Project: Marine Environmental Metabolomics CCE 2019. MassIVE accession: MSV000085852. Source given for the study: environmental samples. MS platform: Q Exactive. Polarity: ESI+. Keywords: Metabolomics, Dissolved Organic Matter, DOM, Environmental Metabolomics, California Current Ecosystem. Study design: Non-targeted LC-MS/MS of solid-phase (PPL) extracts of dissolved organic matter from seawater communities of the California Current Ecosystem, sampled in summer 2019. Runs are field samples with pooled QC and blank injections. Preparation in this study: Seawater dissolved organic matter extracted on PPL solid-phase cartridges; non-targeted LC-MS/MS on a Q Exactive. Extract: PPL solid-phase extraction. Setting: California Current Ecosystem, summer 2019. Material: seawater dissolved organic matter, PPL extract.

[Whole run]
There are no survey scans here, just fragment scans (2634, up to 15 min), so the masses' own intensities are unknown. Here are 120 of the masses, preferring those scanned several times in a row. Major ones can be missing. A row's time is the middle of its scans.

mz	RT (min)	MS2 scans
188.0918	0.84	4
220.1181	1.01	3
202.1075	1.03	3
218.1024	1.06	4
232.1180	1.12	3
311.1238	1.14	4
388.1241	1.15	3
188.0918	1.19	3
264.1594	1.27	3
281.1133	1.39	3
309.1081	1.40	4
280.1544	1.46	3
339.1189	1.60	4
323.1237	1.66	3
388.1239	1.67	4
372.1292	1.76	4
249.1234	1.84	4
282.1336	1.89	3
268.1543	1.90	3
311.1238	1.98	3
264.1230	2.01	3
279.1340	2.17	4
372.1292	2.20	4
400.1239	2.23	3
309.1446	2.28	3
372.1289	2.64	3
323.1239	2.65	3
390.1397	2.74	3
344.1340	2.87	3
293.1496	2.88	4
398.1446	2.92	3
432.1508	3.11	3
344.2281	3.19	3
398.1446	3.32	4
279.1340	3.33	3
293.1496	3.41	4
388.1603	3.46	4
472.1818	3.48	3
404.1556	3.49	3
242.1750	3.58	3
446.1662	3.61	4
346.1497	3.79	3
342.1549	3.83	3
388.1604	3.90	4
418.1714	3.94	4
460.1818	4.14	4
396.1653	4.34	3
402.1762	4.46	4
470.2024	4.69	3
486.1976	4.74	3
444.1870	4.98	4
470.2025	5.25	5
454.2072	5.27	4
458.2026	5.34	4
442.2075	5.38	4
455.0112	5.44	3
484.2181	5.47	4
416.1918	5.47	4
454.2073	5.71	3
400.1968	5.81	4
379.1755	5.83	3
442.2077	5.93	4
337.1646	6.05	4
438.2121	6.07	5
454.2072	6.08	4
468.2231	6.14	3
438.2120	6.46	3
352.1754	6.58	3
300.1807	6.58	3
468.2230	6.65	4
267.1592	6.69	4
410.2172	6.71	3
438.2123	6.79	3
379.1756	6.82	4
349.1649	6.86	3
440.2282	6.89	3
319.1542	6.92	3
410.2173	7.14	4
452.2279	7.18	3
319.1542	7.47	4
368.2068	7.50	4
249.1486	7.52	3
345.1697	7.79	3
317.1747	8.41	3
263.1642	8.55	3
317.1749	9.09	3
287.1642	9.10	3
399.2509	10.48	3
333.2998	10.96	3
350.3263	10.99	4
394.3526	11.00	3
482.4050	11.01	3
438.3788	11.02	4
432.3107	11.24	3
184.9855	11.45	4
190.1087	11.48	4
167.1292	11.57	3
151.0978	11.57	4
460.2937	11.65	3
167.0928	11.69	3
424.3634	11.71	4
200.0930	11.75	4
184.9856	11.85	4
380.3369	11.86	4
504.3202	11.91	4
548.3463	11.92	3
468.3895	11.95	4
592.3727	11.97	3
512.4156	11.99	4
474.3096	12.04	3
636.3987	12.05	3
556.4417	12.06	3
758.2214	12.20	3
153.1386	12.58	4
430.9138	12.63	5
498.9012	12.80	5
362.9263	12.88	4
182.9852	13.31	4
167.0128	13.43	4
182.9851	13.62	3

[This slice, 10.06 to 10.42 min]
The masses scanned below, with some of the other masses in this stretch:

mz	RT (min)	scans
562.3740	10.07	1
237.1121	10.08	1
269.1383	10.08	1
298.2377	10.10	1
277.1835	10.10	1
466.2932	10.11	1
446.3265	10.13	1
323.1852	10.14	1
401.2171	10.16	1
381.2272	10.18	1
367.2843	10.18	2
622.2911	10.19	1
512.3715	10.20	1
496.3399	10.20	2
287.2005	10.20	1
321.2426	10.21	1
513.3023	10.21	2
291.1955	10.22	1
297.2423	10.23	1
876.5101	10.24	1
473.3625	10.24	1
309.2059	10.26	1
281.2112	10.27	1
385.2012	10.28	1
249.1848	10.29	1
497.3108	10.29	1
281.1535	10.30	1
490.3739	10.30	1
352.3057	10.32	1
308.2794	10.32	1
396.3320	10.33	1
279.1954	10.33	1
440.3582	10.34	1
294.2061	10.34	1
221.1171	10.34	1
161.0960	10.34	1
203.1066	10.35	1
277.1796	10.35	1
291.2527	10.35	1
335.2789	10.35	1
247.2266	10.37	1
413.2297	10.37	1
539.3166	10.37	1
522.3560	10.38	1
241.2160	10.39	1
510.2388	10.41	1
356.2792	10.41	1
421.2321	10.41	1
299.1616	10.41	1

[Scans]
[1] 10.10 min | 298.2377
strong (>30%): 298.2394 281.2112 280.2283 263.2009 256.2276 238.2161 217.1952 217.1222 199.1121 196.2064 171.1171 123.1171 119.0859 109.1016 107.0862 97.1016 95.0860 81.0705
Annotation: Ion formula C17H32NO3+; adduct and structure open. Estimated probability 0.99.
Peak assignments: 298.2394 C17H32NO3+ precursor; 281.2112 C17H29O3+; 280.2283 C17H30NO2+; 263.2009 C17H27O2+; 256.2276 C15H30NO2+; 217.1952 C16H25+; 196.2064 C13H26N+; 123.1171 C9H15+; 119.0859 C9H11+; 109.1016 C8H13+; 107.0862 C8H11+; 97.1016 C7H13+; 95.0860 C7H11+; 81.0705 C6H9+

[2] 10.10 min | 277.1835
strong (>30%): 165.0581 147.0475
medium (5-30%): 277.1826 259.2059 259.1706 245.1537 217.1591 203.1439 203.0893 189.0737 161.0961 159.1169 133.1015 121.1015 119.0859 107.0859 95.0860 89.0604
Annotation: Candidate ion formulas, none certain: C14H29O3S+ 0.58. The first would be C14H28O3S as [M+H]+. Under C14H29O3S+: assigned product ions: 165.0581 C6H13O3S+, 159.1169 C12H15+, 147.0475 C6H11O2S+, 121.1015 C9H13+, 119.0859 C9H11+, 107.0859 C8H11+, 95.0860 C7H11+.

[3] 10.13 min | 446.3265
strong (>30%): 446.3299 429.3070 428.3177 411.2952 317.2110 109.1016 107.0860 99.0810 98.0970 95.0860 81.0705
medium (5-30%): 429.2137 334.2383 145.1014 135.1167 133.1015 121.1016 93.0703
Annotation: Ion formula C27H44NO4+; adduct and structure open. Estimated probability 0.99.
Peak assignments: 446.3299 C27H44NO4+ precursor; 428.3177 C27H42NO3+; 334.2383 C20H32NO3+; 135.1167 C10H15+; 121.1016 C9H13+; 109.1016 C8H13+; 107.0860 C8H11+; 99.0810 C6H11O+; 98.0970 C6H12N+; 95.0860 C7H11+; 93.0703 C7H9+; 81.0705 C6H9+

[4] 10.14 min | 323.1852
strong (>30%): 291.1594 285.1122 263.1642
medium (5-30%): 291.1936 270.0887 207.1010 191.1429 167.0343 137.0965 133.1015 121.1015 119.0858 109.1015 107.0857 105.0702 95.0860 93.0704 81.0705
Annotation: C18H27O5+; most likely C18H26O5 as [M+H]+. No structure assigned. This scan alone may not settle the call. Estimated probability 0.85.
Peak assignments: 291.1594 C17H23O4+; 263.1642 C16H23O3+; 191.1429 C13H19O+; 167.0343 C8H7O4+; 137.0965 C9H13O+; 121.1015 C9H13+; 119.0858 C9H11+; 109.1015 C8H13+; 107.0857 C8H11+; 105.0702 C8H9+; 95.0860 C7H11+; 93.0704 C7H9+; 81.0705 C6H9+

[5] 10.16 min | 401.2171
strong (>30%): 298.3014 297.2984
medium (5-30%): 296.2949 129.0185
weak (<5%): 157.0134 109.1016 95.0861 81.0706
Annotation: Best ion formula, uncertain: C20H33O8+. This scan alone may not settle the call. Some main peaks are unassigned, so the spectrum may be mixed.

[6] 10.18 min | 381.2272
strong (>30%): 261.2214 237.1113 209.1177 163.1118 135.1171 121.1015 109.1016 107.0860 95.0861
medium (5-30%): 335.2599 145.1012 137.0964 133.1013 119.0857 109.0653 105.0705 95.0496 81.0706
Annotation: Ion formula C21H33O6+; adduct and structure open. Estimated probability 0.99.
Peak assignments: 261.2214 C18H29O+; 209.1177 C12H17O3+; 163.1118 C11H15O+; 137.0964 C9H13O+; 135.1171 C10H15+; 121.1015 C9H13+; 119.0857 C9H11+; 109.1016 C8H13+; 109.0653 C7H9O+; 107.0860 C8H11+; 105.0705 C8H9+; 95.0861 C7H11+; 95.0496 C6H7O+; 81.0706 C6H9+

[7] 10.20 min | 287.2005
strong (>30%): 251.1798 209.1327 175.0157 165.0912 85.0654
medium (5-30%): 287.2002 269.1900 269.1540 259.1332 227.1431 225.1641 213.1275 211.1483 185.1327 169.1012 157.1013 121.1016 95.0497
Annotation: Ion formula C19H27O2+; adduct and structure open. Estimated probability 0.99.
Peak assignments: 287.2002 C19H27O2+ precursor; 269.1900 C19H25O+; 251.1798 C19H23+; 227.1431 C16H19O+; 225.1641 C17H21+; 213.1275 C15H17O+; 211.1483 C16H19+; 209.1327 C16H17+; 185.1327 C14H17+; 169.1012 C13H13+; 165.0912 C10H13O2+; 157.1013 C12H13+; 121.1016 C9H13+; 95.0497 C6H7O+; 85.0654 C5H9O+

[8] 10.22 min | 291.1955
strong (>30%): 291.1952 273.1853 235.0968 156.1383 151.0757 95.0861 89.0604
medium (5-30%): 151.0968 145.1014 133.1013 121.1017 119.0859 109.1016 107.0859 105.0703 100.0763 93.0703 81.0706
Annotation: C18H27O3+; most likely C18H26O3 as [M+H]+. No structure assigned. Estimated probability 0.71.
Peak assignments: 291.1952 C18H27O3+ precursor; 273.1853 C18H25O2+; 151.0757 C9H11O2+; 121.1017 C9H13+; 119.0859 C9H11+; 109.1016 C8H13+; 107.0859 C8H11+; 105.0703 C8H9+; 95.0861 C7H11+; 93.0703 C7H9+; 81.0706 C6H9+

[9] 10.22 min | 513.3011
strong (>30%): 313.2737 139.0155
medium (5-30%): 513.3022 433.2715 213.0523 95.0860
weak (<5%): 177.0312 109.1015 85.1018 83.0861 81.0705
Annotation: Candidate ion formulas, none certain: C29H46NaO4S+ 0.16. Small ions: 95.0860 C7H11+.

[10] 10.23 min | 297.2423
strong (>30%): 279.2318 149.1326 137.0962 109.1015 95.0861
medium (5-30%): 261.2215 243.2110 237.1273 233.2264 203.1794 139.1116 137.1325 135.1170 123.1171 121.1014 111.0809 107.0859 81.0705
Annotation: Ion formula C18H33O3+; adduct and structure open. Estimated probability 1.00.
Peak assignments: 261.2215 C18H29O+; 243.2110 C18H27+; 233.2264 C17H29+; 203.1794 C15H23+; 149.1326 C11H17+; 139.1116 C9H15O+; 137.1325 C10H17+; 137.0962 C9H13O+; 135.1170 C10H15+; 123.1171 C9H15+; 121.1014 C9H13+; 111.0809 C7H11O+; 109.1015 C8H13+; 107.0859 C8H11+; 95.0861 C7H11+; 81.0705 C6H9+

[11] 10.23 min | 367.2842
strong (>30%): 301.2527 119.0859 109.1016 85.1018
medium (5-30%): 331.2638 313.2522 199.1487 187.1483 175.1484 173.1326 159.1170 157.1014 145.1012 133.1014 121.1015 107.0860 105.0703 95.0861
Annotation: Ion formula C22H39O4+; adduct and structure open. Estimated probability 1.00.
Peak assignments: 331.2638 C22H35O2+; 301.2527 C21H33O+; 199.1487 C15H19+; 187.1483 C14H19+; 175.1484 C13H19+; 173.1326 C13H17+; 159.1170 C12H15+; 157.1014 C12H13+; 121.1015 C9H13+; 119.0859 C9H11+; 109.1016 C8H13+; 107.0860 C8H11+; 105.0703 C8H9+; 95.0861 C7H11+; 85.1018 C6H13+

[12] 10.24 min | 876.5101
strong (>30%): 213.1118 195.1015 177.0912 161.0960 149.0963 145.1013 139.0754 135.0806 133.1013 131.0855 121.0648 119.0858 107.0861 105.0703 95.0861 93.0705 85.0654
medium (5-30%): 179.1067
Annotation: Tentatively CC1=CC(C)CC2(C)CCC(O2)C23CCC(C)(CC(O2)C2OC(C)(CC2=O)C2OC4(CCCC(O4)C(C)C(=O)OC4CC(C5(O)OCCC(C)C5O)OC4C=C1)CCC2O)O3 or a related isomer (C47H70O14, [M+NH4]+). Estimated probability 0.51.
Peak assignments: 195.1015 C11H15O3+; 179.1067 C11H15O2+; 177.0912 C11H13O2+; 161.0960 C11H13O+; 149.0963 C10H13O+; 139.0754 C8H11O2+; 135.0806 C9H11O+; 131.0855 C10H11+; 121.0648 C8H9O+; 119.0858 C9H11+; 107.0861 C8H11+; 105.0703 C8H9+; 95.0861 C7H11+; 93.0705 C7H9+; 85.0654 C5H9O+

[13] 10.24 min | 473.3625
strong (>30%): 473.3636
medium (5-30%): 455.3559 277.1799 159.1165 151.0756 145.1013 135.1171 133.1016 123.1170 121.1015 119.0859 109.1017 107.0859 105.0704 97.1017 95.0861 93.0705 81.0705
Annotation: Ion formula C30H49O4+; adduct and structure open. Estimated probability 1.00.
Peak assignments: 473.3636 C30H49O4+ precursor; 277.1799 C17H25O3+; 159.1165 C12H15+; 151.0756 C9H11O2+; 135.1171 C10H15+; 123.1170 C9H15+; 121.1015 C9H13+; 119.0859 C9H11+; 109.1017 C8H13+; 107.0859 C8H11+; 105.0704 C8H9+; 97.1017 C7H13+; 95.0861 C7H11+; 93.0705 C7H9+; 81.0705 C6H9+

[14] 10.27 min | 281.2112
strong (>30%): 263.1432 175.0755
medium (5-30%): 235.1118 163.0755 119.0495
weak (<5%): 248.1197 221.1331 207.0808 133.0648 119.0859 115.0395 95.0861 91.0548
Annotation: Best ion formula, uncertain: C17H29O3+. This scan alone may not settle the call. Some main peaks are unassigned, so the spectrum may be mixed.

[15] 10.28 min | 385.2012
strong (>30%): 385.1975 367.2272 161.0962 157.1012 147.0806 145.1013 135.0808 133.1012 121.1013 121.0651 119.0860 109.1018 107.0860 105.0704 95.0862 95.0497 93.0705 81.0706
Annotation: Ion formula C23H29O5+; adduct and structure open. Estimated probability 1.00.
Peak assignments: 161.0962 C11H13O+; 157.1012 C12H13+; 147.0806 C10H11O+; 135.0808 C9H11O+; 121.1013 C9H13+; 121.0651 C8H9O+; 119.0860 C9H11+; 109.1018 C8H13+; 107.0860 C8H11+; 105.0704 C8H9+; 95.0862 C7H11+; 95.0497 C6H7O+; 93.0705 C7H9+; 81.0706 C6H9+

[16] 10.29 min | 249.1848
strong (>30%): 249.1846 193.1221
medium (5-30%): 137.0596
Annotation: [M+H]+ of C16H24O2, probably 3',5'-Bis(tert-butyl)-4'-hydroxyacetophenone, CC(=O)c1cc(C(C)(C)C)c(O)c(C(C)(C)C)c1. Estimated probability 0.86.
Candidates for C16H24O2 [M+H]+, with the chance of each: 3',5'-Bis(tert-butyl)-4'-hydroxyacetophenone, CC(=O)c1cc(C(C)(C)C)c(O)c(C(C)(C)C)c1: 86%; 1-(3,5-dibutyl-4-hydroxyphenyl)ethanone, CCCCc1cc(C(C)=O)cc(CCCC)c1O: 4%; not listed: 10%
Peak assignments: 249.1846 C16H25O2+ precursor; 193.1221 C12H17O2+; 137.0596 C8H9O2+

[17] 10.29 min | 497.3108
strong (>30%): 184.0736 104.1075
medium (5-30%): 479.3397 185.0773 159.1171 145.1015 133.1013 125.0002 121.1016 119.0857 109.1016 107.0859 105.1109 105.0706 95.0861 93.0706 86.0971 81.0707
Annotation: Small ions: 159.1171 C12H15+, 121.1016 C9H13+, 119.0857 C9H11+, 109.1016 C8H13+, 107.0859 C8H11+, 105.0706 C8H9+, 104.1075 C5H14NO+, 95.0861 C7H11+, 93.0706 C7H9+, 86.0971 C5H12N+, 81.0707 C6H9+. Possible markers: 104.1075 (choline).

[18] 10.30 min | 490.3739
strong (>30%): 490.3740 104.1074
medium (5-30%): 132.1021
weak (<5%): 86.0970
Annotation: [M+H]+ of C26H51NO7; probably LDGCC 16:0, CCCCCCCCCCCCCCCC(=O)OCC(O)COC(OCC[N+](C)(C)C)C(=O)[O-] or a near isomer. Estimated probability 0.84.
Peak assignments: 490.3740 C26H52NO7+ precursor; 132.1021 C6H14NO2+; 104.1074 C5H14NO+

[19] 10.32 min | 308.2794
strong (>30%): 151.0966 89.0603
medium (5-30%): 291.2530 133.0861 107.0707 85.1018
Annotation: Tentatively 2-[2-(2-decoxyethoxy)ethoxy]ethanol, CCCCCCCCCCOCCOCCOCCO or a related isomer (C16H34O4, [M+NH4]+). Estimated probability 0.56.
Peak assignments: 291.2530 C16H35O4+; 151.0966 C6H15O4+; 107.0707 C4H11O3+; 85.1018 C6H13+

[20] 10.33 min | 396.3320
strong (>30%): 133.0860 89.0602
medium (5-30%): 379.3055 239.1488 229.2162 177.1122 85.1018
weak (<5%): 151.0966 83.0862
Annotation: Tentatively 2-[2-[2-[2-(2-decoxyethoxy)ethoxy]ethoxy]ethoxy]ethanol, CCCCCCCCCCOCCOCCOCCOCCOCCO or a related isomer (C20H42O6, [M+NH4]+). Estimated probability 0.52. Class: Organooxygen compounds.
Peak assignments: 379.3055 C20H43O6+; 239.1488 C10H23O6+; 177.1122 C8H17O4+; 89.0602 C4H9O2+; 85.1018 C6H13+

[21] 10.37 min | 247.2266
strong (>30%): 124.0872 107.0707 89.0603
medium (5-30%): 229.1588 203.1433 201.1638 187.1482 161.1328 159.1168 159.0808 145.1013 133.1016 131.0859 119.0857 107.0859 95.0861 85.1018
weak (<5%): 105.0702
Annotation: C14H31O3+; most likely C14H30O3 as [M+H]+. No structure assigned. Estimated probability 0.86.
Peak assignments: 107.0859 C8H11+; 107.0707 C4H11O3+; 95.0861 C7H11+; 85.1018 C6H13+

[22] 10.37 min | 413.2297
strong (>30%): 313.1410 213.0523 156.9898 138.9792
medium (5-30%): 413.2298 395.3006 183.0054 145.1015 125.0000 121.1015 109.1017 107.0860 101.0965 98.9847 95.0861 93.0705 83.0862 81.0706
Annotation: C18H38O8P+; most likely C18H37O8P as [M+H]+. No structure assigned. Estimated probability 0.91.
Candidates for C18H37O8P [M+H]+, with the chance of each: CCCCOCCOP(=O)(OCCOCCCC)OCC(=O)OCCCC (in silico): 17%; not listed: 83%
Peak assignments: 413.2298 C18H38O8P+ precursor; 213.0523 C6H14O6P+; 183.0054 C4H8O6P+; 156.9898 C2H6O6P+; 138.9792 C2H4O5P+; 125.0000 C2H6O4P+; 121.1015 C9H13+; 109.1017 C8H13+; 107.0860 C8H11+; 101.0965 C6H13O+; 98.9847 H4O4P+; 95.0861 C7H11+; 93.0705 C7H9+; 83.0862 C6H11+; 81.0706 C6H9+

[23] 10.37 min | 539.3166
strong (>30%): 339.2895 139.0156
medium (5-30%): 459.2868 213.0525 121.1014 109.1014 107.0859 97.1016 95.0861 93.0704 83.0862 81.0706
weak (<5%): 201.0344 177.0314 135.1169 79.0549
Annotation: Small ions: 121.1014 C9H13+, 109.1014 C8H13+, 107.0859 C8H11+, 97.1016 C7H13+, 95.0861 C7H11+, 93.0704 C7H9+, 83.0862 C6H11+, 81.0706 C6H9+.

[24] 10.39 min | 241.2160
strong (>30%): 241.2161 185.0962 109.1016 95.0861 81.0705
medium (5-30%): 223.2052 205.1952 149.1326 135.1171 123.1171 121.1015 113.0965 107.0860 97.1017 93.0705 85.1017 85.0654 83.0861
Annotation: C15H29O2+; most likely C15H28O2 as [M+H]+. No structure assigned. Estimated probability 0.78.
Peak assignments: 241.2161 C15H29O2+ precursor; 205.1952 C15H25+; 123.1171 C9H15+; 121.1015 C9H13+; 113.0965 C7H13O+; 109.1016 C8H13+; 107.0860 C8H11+; 97.1017 C7H13+; 95.0861 C7H11+; 93.0705 C7H9+; 85.1017 C6H13+; 85.0654 C5H9O+; 83.0861 C6H11+; 81.0705 C6H9+

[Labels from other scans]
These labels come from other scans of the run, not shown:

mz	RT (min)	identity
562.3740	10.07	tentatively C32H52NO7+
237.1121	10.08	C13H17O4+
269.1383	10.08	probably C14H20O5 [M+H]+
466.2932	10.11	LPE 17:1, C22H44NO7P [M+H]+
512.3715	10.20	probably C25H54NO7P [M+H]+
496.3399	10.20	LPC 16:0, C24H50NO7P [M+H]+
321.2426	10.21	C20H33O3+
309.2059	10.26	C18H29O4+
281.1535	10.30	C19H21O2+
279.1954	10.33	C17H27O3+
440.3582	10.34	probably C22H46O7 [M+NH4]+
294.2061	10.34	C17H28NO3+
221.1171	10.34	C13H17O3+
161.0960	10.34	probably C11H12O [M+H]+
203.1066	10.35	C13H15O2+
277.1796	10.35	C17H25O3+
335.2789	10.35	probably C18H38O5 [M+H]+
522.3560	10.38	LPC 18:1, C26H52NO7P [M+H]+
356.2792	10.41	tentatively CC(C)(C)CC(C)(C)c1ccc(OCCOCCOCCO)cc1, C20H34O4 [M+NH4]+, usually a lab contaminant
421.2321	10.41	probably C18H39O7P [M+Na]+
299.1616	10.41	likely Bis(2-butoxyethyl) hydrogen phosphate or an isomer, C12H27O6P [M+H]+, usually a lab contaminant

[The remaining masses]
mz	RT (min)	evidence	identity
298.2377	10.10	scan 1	C17H32NO3+
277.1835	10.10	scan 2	unknown
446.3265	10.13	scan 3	C27H44NO4+
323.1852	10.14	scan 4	probably C18H26O5 [M+H]+
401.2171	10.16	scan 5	tentatively C20H33O8+ (the spectrum may be mixed)
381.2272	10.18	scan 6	C21H33O6+
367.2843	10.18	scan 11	C22H39O4+
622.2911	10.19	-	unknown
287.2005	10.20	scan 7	C19H27O2+
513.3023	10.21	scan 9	unknown
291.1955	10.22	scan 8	probably C18H26O3 [M+H]+
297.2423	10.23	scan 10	C18H33O3+
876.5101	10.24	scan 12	tentatively CC1=CC(C)CC2(C)CCC(O2)C23CCC(C)(CC(O2)C2OC(C)(CC2=O)C2OC4(CCCC(O4)C(C)C(=O)OC4CC(C5(O)OCCC(C)C5O)OC4C=C1)CCC2O)O3 or an isomer, C47H70O14 [M+NH4]+
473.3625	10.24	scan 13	C30H49O4+
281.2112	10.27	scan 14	tentatively C17H29O3+ (the spectrum may be mixed)
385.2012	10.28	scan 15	C23H29O5+
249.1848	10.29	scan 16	likely 3',5'-Bis(tert-butyl)-4'-hydroxyacetophenone, C16H24O2 [M+H]+, usually a lab contaminant
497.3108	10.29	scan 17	unknown
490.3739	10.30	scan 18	likely LDGCC 16:0 or an isomer, C26H51NO7 [M+H]+
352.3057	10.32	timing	probably [M+NH4]+ of the molecule that gives 335.2789 (C18H38O5)
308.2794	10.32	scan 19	tentatively 2-[2-(2-decoxyethoxy)ethoxy]ethanol or an isomer, C16H34O4 [M+NH4]+, usually a lab contaminant
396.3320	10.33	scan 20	tentatively 2-[2-[2-[2-(2-decoxyethoxy)ethoxy]ethoxy]ethoxy]ethanol or an isomer, C20H42O6 [M+NH4]+, usually a lab contaminant
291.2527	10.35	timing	probably [M+H]+ of the molecule that gives 308.2794 (tentatively 2-[2-(2-decoxyethoxy)ethoxy]ethanol or an isomer), usually a lab contaminant
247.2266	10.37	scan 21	probably C14H30O3 [M+H]+
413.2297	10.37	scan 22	probably C18H37O8P [M+H]+
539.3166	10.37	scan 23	unknown
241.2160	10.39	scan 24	probably C15H28O2 [M+H]+
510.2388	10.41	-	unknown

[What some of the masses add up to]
- At 10.32 min, 2 masses probably come from one molecule, tentatively 2-[2-(2-decoxyethoxy)ethoxy]ethanol or an isomer (C16H34O4), usually a lab contaminant: 308.2794 [M+NH4]+ and 291.2527 [M+H]+.
- At 10.35 min, 2 masses probably come from one molecule, C18H38O5: 335.2789 [M+H]+ and 352.3057 [M+NH4]+.